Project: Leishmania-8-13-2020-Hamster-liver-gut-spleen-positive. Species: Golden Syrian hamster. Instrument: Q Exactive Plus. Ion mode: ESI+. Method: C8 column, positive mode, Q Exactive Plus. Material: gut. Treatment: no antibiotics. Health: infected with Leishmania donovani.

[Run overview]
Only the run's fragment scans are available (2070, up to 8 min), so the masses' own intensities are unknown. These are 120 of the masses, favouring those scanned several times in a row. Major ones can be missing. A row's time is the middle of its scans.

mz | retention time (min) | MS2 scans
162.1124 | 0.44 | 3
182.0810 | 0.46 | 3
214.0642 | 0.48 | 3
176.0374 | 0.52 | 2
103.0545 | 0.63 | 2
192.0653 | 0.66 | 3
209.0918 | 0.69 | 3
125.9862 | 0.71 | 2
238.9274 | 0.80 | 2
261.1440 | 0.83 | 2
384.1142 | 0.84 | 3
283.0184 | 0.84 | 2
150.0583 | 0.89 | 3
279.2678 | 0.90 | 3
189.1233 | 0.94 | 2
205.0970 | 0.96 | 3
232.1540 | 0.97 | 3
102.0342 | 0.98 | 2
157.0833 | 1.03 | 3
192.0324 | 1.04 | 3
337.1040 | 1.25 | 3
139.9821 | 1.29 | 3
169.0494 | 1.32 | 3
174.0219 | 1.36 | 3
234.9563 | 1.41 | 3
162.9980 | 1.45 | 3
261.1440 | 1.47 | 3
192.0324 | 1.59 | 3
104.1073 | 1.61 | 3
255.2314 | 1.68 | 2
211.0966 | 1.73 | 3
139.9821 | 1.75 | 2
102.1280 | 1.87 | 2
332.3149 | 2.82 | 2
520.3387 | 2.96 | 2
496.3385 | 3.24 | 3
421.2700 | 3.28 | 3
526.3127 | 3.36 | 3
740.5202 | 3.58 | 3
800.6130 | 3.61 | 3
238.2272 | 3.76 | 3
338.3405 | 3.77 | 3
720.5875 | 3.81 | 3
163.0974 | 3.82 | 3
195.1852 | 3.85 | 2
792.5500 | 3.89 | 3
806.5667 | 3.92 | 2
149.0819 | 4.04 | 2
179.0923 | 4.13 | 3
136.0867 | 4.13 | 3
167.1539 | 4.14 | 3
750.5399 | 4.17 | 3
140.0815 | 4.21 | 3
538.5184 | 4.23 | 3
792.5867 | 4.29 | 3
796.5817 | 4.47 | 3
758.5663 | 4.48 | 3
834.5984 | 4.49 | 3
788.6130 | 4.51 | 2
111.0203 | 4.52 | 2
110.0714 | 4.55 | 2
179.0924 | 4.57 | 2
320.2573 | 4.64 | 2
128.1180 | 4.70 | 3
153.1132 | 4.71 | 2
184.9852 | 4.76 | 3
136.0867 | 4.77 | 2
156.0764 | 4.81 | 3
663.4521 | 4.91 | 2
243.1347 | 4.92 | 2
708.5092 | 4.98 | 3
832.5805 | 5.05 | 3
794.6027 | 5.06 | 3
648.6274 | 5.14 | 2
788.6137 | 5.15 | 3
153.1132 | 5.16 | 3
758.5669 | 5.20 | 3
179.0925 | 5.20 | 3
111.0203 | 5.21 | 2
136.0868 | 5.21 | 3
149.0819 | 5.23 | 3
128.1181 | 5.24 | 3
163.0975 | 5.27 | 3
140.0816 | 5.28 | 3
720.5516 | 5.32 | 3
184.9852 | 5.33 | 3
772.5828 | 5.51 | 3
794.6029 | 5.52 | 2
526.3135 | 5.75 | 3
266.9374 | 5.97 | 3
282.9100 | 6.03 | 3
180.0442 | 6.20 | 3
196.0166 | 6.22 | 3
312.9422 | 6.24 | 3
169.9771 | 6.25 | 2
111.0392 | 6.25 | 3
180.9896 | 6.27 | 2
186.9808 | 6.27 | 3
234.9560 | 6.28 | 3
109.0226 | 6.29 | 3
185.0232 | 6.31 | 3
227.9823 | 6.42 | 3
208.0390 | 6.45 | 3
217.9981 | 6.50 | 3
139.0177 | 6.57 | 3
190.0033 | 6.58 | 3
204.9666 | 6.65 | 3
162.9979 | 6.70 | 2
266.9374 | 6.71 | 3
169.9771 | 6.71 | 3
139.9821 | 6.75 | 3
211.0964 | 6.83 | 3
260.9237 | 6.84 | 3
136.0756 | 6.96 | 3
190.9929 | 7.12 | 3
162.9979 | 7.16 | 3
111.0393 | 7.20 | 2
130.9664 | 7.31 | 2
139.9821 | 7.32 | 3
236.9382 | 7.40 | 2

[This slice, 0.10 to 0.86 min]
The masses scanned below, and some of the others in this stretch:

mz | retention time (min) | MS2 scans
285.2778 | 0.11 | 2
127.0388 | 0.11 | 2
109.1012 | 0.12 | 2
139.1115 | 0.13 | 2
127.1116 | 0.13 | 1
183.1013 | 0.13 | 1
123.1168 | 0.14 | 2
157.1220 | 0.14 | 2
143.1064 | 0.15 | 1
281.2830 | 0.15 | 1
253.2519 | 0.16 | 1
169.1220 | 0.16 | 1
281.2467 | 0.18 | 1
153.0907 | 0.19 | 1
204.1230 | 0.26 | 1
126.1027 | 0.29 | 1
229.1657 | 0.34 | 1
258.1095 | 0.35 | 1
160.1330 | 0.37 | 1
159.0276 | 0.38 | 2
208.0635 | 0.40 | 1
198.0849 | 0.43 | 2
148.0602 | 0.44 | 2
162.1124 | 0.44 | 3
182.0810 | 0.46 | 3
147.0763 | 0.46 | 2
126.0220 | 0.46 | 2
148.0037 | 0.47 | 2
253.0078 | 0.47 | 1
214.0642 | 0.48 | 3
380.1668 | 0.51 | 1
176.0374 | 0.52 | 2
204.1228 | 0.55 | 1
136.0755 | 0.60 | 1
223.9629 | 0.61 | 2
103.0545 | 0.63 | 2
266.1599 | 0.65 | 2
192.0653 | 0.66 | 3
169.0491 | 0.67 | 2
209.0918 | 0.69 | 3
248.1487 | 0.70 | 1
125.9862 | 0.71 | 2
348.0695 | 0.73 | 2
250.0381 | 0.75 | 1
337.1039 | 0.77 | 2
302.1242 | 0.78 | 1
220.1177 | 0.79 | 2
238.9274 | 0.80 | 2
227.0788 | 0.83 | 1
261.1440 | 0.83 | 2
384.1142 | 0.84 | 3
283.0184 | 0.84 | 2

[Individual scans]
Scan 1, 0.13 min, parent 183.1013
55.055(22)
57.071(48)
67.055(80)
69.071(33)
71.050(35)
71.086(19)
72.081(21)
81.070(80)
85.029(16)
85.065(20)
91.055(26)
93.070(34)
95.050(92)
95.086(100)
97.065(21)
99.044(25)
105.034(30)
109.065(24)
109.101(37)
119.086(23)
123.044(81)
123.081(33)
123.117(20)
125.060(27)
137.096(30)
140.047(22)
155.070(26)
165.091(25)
Composition C10H15O3+; not identified further.
Peak formulas, by exact mass: 55.055 = C4H7+ (C6H8O3 lost); 57.071 = C4H9+ (C6H6O3 lost); 67.055 = C5H7+ (C5H8O3 lost); 69.071 = C5H9+ (C5H6O3 lost); 71.050 = C4H7O+ (C6H8O2 lost); 71.086 = C5H11+ (C5H4O3 lost); 81.070 = C6H9+ (C4H6O3 lost); 85.029 = C4H5O2+ (C6H10O lost); 85.065 = C5H9O+ (C5H6O2 lost); 91.055 = C7H7+ (C3H8O3 lost); 93.070 = C7H9+ (C3H6O3 lost); 95.050 = C6H7O+ (C4H8O2 lost); 95.086 = C7H11+ (C3H4O3 lost); 97.065 = C6H9O+ (C4H6O2 lost); 99.044 = C5H7O2+ (C5H8O lost); 105.034 = C7H5O+; 109.065 = C7H9O+ (C3H6O2 lost); 109.101 = C8H13+ (C2H2O3 lost); 119.086 = C9H11+ (CH2O2 + H2O lost); 123.044 = C7H7O2+ (C3H8O lost); 123.081 = C8H11O+ (C2H4O2 lost); 125.060 = C7H9O2+ (C3H6O lost); 137.096 = C9H13O+ (CH2O2 lost); 140.047 = C7H8O3+•; 155.070 = C8H11O3+ (C2H4 lost); 165.091 = C10H13O2+ (H2O lost)

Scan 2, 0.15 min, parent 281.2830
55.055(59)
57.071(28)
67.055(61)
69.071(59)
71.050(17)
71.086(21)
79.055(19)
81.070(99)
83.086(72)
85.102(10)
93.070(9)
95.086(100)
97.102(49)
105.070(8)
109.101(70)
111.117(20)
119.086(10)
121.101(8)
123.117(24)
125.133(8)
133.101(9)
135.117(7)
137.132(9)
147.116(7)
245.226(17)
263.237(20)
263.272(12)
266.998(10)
Composition C19H37O+; not identified further.
Peak formulas, by exact mass: 55.055 = C4H7+; 57.071 = C4H9+; 67.055 = C5H7+; 69.071 = C5H9+; 71.050 = C4H7O+; 71.086 = C5H11+; 79.055 = C6H7+; 81.070 = C6H9+; 83.086 = C6H11+ (C13H26O lost); 85.102 = C6H13+ (C13H24O lost); 93.070 = C7H9+; 95.086 = C7H11+ (C12H26O lost); 97.102 = C7H13+ (C12H24O lost); 109.101 = C8H13+ (C11H24O lost); 111.117 = C8H15+ (C11H22O lost); 121.101 = C9H13+; 123.117 = C9H15+ (C10H22O lost); 125.133 = C9H17+ (C10H20O lost); 135.117 = C10H15+; 137.132 = C10H17+ (C9H20O lost)

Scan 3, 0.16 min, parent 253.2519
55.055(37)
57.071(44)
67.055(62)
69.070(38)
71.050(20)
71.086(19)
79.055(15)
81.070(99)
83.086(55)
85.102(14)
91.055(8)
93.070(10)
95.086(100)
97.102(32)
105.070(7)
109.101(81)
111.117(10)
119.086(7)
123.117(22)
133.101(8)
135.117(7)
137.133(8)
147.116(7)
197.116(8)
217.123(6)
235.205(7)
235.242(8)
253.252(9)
Composition C17H33O+; not identified further.
Peak formulas, by exact mass: 55.055 = C4H7+ (C13H26O lost); 57.071 = C4H9+ (C13H24O lost); 67.055 = C5H7+ (C12H26O lost); 69.070 = C5H9+ (C12H24O lost); 71.050 = C4H7O+ (C13H26 lost); 71.086 = C5H11+ (C12H22O lost); 79.055 = C6H7+; 81.070 = C6H9+ (C11H24O lost); 83.086 = C6H11+ (C11H22O lost); 85.102 = C6H13+ (C11H20O lost); 93.070 = C7H9+; 95.086 = C7H11+ (C10H22O lost); 97.102 = C7H13+ (C10H20O lost); 109.101 = C8H13+ (C9H20O lost); 111.117 = C8H15+ (C9H18O lost); 123.117 = C9H15+ (C8H18O lost); 135.117 = C10H15+; 137.133 = C10H17+ (C7H16O lost); 235.242 = C17H31+ (H2O lost); 253.252 = precursor

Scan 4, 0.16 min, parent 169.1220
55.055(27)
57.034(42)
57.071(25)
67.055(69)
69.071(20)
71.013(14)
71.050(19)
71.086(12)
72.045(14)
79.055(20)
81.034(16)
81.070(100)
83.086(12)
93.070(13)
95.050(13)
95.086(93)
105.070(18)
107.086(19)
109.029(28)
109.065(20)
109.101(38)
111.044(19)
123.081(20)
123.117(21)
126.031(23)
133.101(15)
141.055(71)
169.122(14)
Composition C10H17O2+; not identified further.
Peak formulas, by exact mass: 55.055 = C4H7+ (C6H10O2 lost); 57.034 = C3H5O+ (C7H12O lost); 57.071 = C4H9+ (C6H8O2 lost); 67.055 = C5H7+ (C5H10O2 lost); 69.071 = C5H9+ (C5H8O2 lost); 71.013 = C3H3O2+ (C7H14 lost); 71.050 = C4H7O+ (C6H10O lost); 71.086 = C5H11+ (C5H6O2 lost); 79.055 = C6H7+ (C4H10O2 lost); 81.034 = C5H5O+ (C5H12O lost); 81.070 = C6H9+ (C4H8O2 lost); 83.086 = C6H11+ (C4H6O2 lost); 93.070 = C7H9+ (C3H8O2 lost); 95.050 = C6H7O+ (C4H10O lost); 95.086 = C7H11+ (C3H6O2 lost); 105.070 = C8H9+; 107.086 = C8H11+ (C2H6O2 lost); 109.065 = C7H9O+ (C3H8O lost); 109.101 = C8H13+ (C2H4O2 lost); 111.044 = C6H7O2+ (C4H10 lost); 123.081 = C8H11O+ (C2H6O lost); 123.117 = C9H15+ (CH2O2 lost); 133.101 = C10H13+ (2 H2O lost); 169.122 = precursor

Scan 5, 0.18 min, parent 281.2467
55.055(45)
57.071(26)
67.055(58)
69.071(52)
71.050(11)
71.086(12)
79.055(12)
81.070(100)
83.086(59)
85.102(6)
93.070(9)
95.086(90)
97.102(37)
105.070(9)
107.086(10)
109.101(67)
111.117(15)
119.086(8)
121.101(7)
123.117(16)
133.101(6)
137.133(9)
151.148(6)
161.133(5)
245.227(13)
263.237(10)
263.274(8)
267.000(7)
Composition C18H33O2+; not identified further.
Peak formulas, by exact mass: 55.055 = C4H7+; 57.071 = C4H9+; 67.055 = C5H7+; 69.071 = C5H9+; 71.050 = C4H7O+; 71.086 = C5H11+; 79.055 = C6H7+; 81.070 = C6H9+; 83.086 = C6H11+ (C12H22O2 lost); 85.102 = C6H13+ (C12H20O2 lost); 93.070 = C7H9+ (C11H24O2 lost); 95.086 = C7H11+ (C11H22O2 lost); 97.102 = C7H13+ (C11H20O2 lost); 105.070 = C8H9+; 107.086 = C8H11+ (C10H22O2 lost); 109.101 = C8H13+ (C10H20O2 lost); 111.117 = C8H15+ (C10H18O2 lost); 119.086 = C9H11+; 121.101 = C9H13+ (C9H20O2 lost); 123.117 = C9H15+ (C9H18O2 lost); 133.101 = C10H13+; 137.133 = C10H17+ (C8H16O2 lost); 151.148 = C11H19+ (C7H14O2 lost); 245.227 = C18H29+ (2 H2O lost); 263.237 = C18H31O+ (H2O lost)

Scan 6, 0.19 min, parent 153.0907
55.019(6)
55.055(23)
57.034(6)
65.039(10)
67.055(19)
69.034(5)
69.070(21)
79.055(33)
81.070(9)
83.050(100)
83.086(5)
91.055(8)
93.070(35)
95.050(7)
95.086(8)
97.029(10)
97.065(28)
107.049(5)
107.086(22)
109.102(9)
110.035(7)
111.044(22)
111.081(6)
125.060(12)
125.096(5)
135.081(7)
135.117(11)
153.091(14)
Composition C9H13O2+; not identified further.
Peak formulas, by exact mass: 55.019 = C3H3O+ (C6H10O lost); 55.055 = C4H7+ (C5H6O2 lost); 57.034 = C3H5O+ (C6H8O lost); 65.039 = C5H5+ (C4H8O2 lost); 67.055 = C5H7+ (C4H6O2 lost); 69.034 = C4H5O+ (C5H8O lost); 69.070 = C5H9+ (C4H4O2 lost); 79.055 = C6H7+ (C3H6O2 lost); 81.070 = C6H9+ (C3H4O2 lost); 83.050 = C5H7O+ (C4H6O lost); 83.086 = C6H11+ (C3H2O2 lost); 91.055 = C7H7+ (C2H6O2 lost); 93.070 = C7H9+ (C2H4O2 lost); 95.050 = C6H7O+ (C3H6O lost); 95.086 = C7H11+ (C2H2O2 lost); 97.029 = C5H5O2+ (C4H8 lost); 97.065 = C6H9O+ (C3H4O lost); 107.049 = C7H7O+ (C2H6O lost); 107.086 = C8H11+ (CH2O2 lost); 109.102 = C8H13+ (CO2 lost); 111.044 = C6H7O2+ (C3H6 lost); 111.081 = C7H11O+ (C2H2O lost); 125.060 = C7H9O2+ (C2H4 lost); 125.096 = C8H13O+ (CO lost); 135.081 = C9H11O+ (H2O lost); 153.091 = precursor

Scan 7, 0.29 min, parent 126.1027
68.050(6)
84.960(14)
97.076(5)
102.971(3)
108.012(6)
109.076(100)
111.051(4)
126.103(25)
C6H12N3+; most likely C6H11N3 as [M+H]+. No structure assigned.
Peak formulas, by exact mass: 68.050 = C4H6N+ (C2H6N2 lost); 97.076 = C5H9N2+ (CH3N lost); 109.076 = C6H9N2+ (NH3 lost); 126.103 = precursor

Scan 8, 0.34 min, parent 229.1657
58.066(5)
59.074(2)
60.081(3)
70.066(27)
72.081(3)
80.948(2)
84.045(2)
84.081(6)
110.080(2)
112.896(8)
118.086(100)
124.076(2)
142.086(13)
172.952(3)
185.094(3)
Small ions: 118.086 C5H12NO2+, 84.081 C5H10N+, 70.066 C4H8N+. Often a marker: 70.066 (proline immonium); isomers are possible. Ranked ion formulas (unconfirmed): C10H21N4O2+ 0.24. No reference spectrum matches.

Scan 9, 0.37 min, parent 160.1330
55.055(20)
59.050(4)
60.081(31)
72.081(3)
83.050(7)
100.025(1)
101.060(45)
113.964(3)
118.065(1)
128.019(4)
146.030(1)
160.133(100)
Composition C8H18NO2+; not identified further.
Peak formulas, by exact mass: 55.055 = C4H7+ (C4H11NO2 lost); 59.050 = C3H7O+ (C5H11NO lost); 60.081 = C3H10N+ (C5H8O2 lost); 72.081 = C4H10N+ (C4H8O2 lost); 83.050 = C5H7O+; 101.060 = C5H9O2+ (C3H9N lost); 160.133 = precursor

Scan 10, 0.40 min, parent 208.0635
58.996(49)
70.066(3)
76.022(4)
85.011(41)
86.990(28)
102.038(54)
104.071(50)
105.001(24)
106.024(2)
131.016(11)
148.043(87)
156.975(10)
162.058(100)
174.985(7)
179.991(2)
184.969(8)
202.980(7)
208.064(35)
C7H14NO4S+; most likely C7H13NO4S as [M+H]+. No structure assigned.
Peak formulas, by exact mass: 58.996 = C2H3S+ (C5H11NO4 lost); 76.022 = C2H6NS+ (C5H8O4 lost); 85.011 = C4H5S+ (C3H9NO4 lost); 86.990 = C3H3OS+ (C4H11NO3 lost); 102.038 = C4H8NS+ (C3H6O4 lost); 104.071 = C4H10NO2+ (C3H4O2S lost); 105.001 = C3H5O2S+ (C4H9NO2 lost); 131.016 = C5H7O2S+ (C2H7NO2 lost); 148.043 = C5H10NO2S+ (C2H4O2 lost); 162.058 = C6H12NO2S+ (CH2O2 lost); 208.064 = precursor
Ranked candidates for C7H13NO4S [M+H]+: CC(CC(=O)O)NC(CS)C(=O)O (in silico), p=0.21; COC(=O)C(C)NC(CS)C(=O)O (in silico), p=0.03; other, p=0.76

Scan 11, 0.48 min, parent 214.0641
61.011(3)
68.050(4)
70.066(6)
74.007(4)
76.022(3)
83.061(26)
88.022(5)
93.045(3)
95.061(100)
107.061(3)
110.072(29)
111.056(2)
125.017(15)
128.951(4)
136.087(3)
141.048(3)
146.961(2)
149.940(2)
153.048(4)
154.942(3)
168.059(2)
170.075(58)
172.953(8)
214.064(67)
C8H12N3O2S+; most likely C8H11N3O2S as [M+H]+. No structure assigned.
Peak formulas, by exact mass: 70.066 = C4H8N+ (C4H4N2O2S lost); 74.007 = C2H4NS+ (C6H8N2O2 lost); 83.061 = C4H7N2+ (C4H5NO2S lost); 88.022 = C3H6NS+ (C5H6N2O2 lost); 95.061 = C5H7N2+ (C3H5NO2S lost); 110.072 = C5H8N3+ (C3H4O2S lost); 125.017 = C5H5N2S+ (C3H7NO2 lost); 170.075 = C7H12N3S+ (CO2 lost); 214.064 = precursor
Ranked candidates for C8H11N3O2S [M+H]+: O=C(O)C1CSC(Cc2cnc[nH]2)N1 (in silico), p=0.18; O=C(O)C1(Cc2cnc[nH]2)NCCS1, p=0.04; other, p=0.78

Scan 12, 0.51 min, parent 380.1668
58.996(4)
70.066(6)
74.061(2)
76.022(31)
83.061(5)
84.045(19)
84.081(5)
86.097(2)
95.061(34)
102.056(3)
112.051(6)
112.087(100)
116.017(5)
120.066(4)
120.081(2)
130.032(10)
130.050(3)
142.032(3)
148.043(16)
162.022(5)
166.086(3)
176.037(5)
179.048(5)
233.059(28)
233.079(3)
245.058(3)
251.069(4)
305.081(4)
Small ions: 95.061 C5H7N2+, 84.081 C5H10N+, 84.045 C4H6NO+, 70.066 C4H8N+. Often a marker: 84.045 (glutamate or glutamine fragment); isomers are possible. No formula scored well. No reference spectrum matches.

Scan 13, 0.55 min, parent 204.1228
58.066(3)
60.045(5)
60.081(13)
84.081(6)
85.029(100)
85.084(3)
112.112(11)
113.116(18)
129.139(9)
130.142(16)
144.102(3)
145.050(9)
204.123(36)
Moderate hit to Acetylcarnitine, CC(=O)OC(CC(=O)[O-])C[N+](C)(C)C; C9H17NO4 as [M+H]+. The formula is firmer than the structure. Shorthand CAR 2:0.
Peak formulas, by exact mass: 58.066 = C3H8N+ (C6H10O4 lost); 60.081 = C3H10N+ (C6H8O4 lost); 84.081 = C5H10N+ (C4H8O4 lost); 85.029 = C4H5O2+ (C5H13NO2 lost); 144.102 = C7H14NO2+ (C2H4O2 lost); 145.050 = C6H9O4+ (C3H9N lost); 204.123 = precursor

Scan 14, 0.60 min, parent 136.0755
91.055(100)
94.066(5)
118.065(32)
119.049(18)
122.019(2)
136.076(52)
Composition C8H10NO+; not identified further. May be an in-source fragment.
Peak formulas, by exact mass: 91.055 = C7H7+ (CH3NO lost); 94.066 = C6H8N+ (C2H2O lost); 118.065 = C8H8N+ (H2O lost); 119.049 = C8H7O+ (NH3 lost); 136.076 = precursor

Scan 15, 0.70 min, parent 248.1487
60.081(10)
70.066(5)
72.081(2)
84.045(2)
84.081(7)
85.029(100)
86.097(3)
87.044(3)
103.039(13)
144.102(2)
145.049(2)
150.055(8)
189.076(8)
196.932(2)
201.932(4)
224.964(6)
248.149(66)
acylcarnitine; CAR 4:0;O; C11H21NO5; [M+H]+. Only the carbons, unsaturation and extra oxygens of the chain are known.
Peak formulas, by exact mass: 60.081 = C3H10N+ (C8H12O5 lost); 70.066 = C4H8N+ (C7H14O5 lost); 84.081 = C5H10N+ (C6H12O5 lost); 85.029 = C4H5O2+ (C7H17NO3 lost); 103.039 = C4H7O3+ (C7H15NO2 lost); 150.055 = C8H8NO2+; 189.076 = C8H13O5+ (C3H9N lost); 248.149 = precursor

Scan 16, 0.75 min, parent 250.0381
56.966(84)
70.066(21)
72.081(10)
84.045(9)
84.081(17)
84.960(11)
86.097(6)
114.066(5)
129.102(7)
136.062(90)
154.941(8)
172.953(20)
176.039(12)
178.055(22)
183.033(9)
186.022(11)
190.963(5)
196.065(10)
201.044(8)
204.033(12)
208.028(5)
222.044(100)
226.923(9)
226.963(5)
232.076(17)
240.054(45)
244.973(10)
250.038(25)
Mass differences fit CO to 222.044, CH2O2 to 204.033, CH2O2 + H2O to 186.022, C2H2O3 to 176.039. Small ions: 84.081 C5H10N+, 84.045 C4H6NO+, 72.081 C4H10N+, 70.066 C4H8N+. Often a marker: 84.081 (lysine or pipecolate immonium), 70.066 (proline immonium); isomers are possible. No formula scored well. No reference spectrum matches.

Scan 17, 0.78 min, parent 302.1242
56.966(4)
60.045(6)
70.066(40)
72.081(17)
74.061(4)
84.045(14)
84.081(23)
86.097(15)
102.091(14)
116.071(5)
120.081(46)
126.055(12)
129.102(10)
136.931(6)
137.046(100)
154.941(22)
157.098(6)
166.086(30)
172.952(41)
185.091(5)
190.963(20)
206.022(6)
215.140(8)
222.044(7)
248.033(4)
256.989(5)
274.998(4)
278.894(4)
Small ions: 120.081 C8H10N+, 86.097 C5H12N+, 84.081 C5H10N+, 84.045 C4H6NO+, 72.081 C4H10N+, 70.066 C4H8N+, 60.045 C2H6NO+. Often a marker: 120.081 (phenylalanine immonium), 84.081 (lysine or pipecolate immonium), 70.066 (proline immonium); isomers are possible. No formula scored well. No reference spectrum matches.

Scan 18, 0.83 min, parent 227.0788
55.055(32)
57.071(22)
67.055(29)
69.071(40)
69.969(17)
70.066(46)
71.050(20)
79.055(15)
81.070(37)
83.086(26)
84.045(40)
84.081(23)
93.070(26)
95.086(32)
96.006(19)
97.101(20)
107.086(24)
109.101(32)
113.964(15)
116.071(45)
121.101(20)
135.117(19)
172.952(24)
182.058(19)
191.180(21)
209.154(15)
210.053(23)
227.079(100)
C11H12N2NaO2+; most likely C11H12N2O2 as [M+Na]+. No structure assigned.
Peak formulas, by exact mass: 55.055 = C4H7+ (C7H5N2NaO2 lost); 57.071 = C4H9+ (C7H3N2NaO2 lost); 67.055 = C5H7+ (C6H5N2NaO2 lost); 69.071 = C5H9+ (C6H3N2NaO2 lost); 70.066 = C4H8N+ (C7H4NNaO2 lost); 71.050 = C4H7O+ (C7H5N2NaO lost); 79.055 = C6H7+ (C5H5N2NaO2 lost); 81.070 = C6H9+ (C5H3N2NaO2 lost); 84.045 = C4H6NO+ (C7H6NNaO lost); 84.081 = C5H10N+ (C6H2NNaO2 lost); 93.070 = C7H9+ (C4H3N2NaO2 lost); 95.086 = C7H11+ (C4HN2NaO2 lost); 96.006 = C2H3NNaO2+ (C9H9N lost); 107.086 = C8H11+ (C3HN2NaO2 lost); 116.071 = C5H10NO2+ (C6H2NNa lost); 182.058 = C10H9NNaO+ (CH3NO lost); 210.053 = C11H9NNaO2+ (NH3 lost); 227.079 = precursor
Ranked candidates for C11H12N2O2 [M+Na]+: Tryptophan, NC(Cc1c[nH]c2ccccc12)C(=O)O, p=0.30; other, p=0.70

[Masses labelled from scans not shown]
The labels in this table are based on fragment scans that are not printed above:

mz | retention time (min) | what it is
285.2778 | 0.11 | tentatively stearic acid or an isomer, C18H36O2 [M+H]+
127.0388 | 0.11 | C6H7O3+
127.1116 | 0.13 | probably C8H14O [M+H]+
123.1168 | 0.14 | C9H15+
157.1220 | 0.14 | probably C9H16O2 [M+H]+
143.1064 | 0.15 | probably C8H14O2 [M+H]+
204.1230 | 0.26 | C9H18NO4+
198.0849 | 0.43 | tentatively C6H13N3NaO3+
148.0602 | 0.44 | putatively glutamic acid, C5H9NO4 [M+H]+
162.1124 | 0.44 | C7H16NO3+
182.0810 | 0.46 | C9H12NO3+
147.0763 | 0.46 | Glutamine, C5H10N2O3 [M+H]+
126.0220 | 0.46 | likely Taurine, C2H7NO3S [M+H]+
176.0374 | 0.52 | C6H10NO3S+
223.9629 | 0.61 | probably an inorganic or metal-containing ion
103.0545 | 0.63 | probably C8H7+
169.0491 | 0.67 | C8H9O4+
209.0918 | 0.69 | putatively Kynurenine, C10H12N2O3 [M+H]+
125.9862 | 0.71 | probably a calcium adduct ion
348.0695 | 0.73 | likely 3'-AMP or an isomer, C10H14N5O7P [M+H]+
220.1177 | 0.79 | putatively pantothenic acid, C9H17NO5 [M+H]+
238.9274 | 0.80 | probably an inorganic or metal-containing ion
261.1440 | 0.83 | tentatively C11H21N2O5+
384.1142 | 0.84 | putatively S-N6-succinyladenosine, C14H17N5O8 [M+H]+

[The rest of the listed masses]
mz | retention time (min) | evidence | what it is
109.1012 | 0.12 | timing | probably [M+H-H2O]+ of the molecule that gives 127.1116 (C8H14O)
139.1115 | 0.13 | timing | probably [M+H-H2O]+ of the molecule that gives 157.1220 (C9H16O2)
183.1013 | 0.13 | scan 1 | C10H15O3+
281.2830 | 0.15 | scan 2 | C19H37O+
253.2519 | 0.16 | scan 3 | C17H33O+
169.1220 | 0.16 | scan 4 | C10H17O2+
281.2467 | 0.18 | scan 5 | C18H33O2+
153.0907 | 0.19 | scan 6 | C9H13O2+
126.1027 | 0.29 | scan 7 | probably C6H11N3 [M+H]+
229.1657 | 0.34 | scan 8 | unlabelled
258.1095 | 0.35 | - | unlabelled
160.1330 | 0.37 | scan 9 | C8H18NO2+
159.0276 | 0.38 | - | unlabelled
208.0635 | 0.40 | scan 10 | probably C7H13NO4S [M+H]+
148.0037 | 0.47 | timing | probably [M+Na]+ of the molecule that gives 126.0220 (likely Taurine)
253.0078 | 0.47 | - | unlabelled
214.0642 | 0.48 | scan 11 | probably C8H11N3O2S [M+H]+
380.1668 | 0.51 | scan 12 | unlabelled
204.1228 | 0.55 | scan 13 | tentatively Acetylcarnitine or an isomer, C9H17NO4 [M+H]+
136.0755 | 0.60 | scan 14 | C8H10NO+
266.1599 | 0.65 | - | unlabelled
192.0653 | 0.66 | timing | probably [M+H-NH3]+ of the molecule that gives 209.0918 (putatively Kynurenine)
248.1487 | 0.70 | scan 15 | CAR 4:0;O, C11H21NO5 [M+H]+
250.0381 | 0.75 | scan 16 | unlabelled
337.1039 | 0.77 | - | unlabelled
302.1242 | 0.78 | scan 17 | unlabelled
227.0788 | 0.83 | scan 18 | probably C11H12N2O2 [M+Na]+
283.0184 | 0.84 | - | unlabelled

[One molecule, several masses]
- At 0.13 min, 2 masses probably come from one molecule, C8H14O: 127.1116 [M+H]+ and 109.1012 [M+H-H2O]+.
- At 0.14 min, 2 masses probably come from one molecule, C9H16O2: 157.1220 [M+H]+ and 139.1115 [M+H-H2O]+.
- At 0.46 min, 2 masses probably come from one molecule, likely Taurine (C2H7NO3S): 126.0220 [M+H]+ and 148.0037 [M+Na]+.
- At 0.69 min, 2 masses probably come from one molecule, putatively Kynurenine (C10H12N2O3): 209.0918 [M+H]+ and 192.0653 [M+H-NH3]+.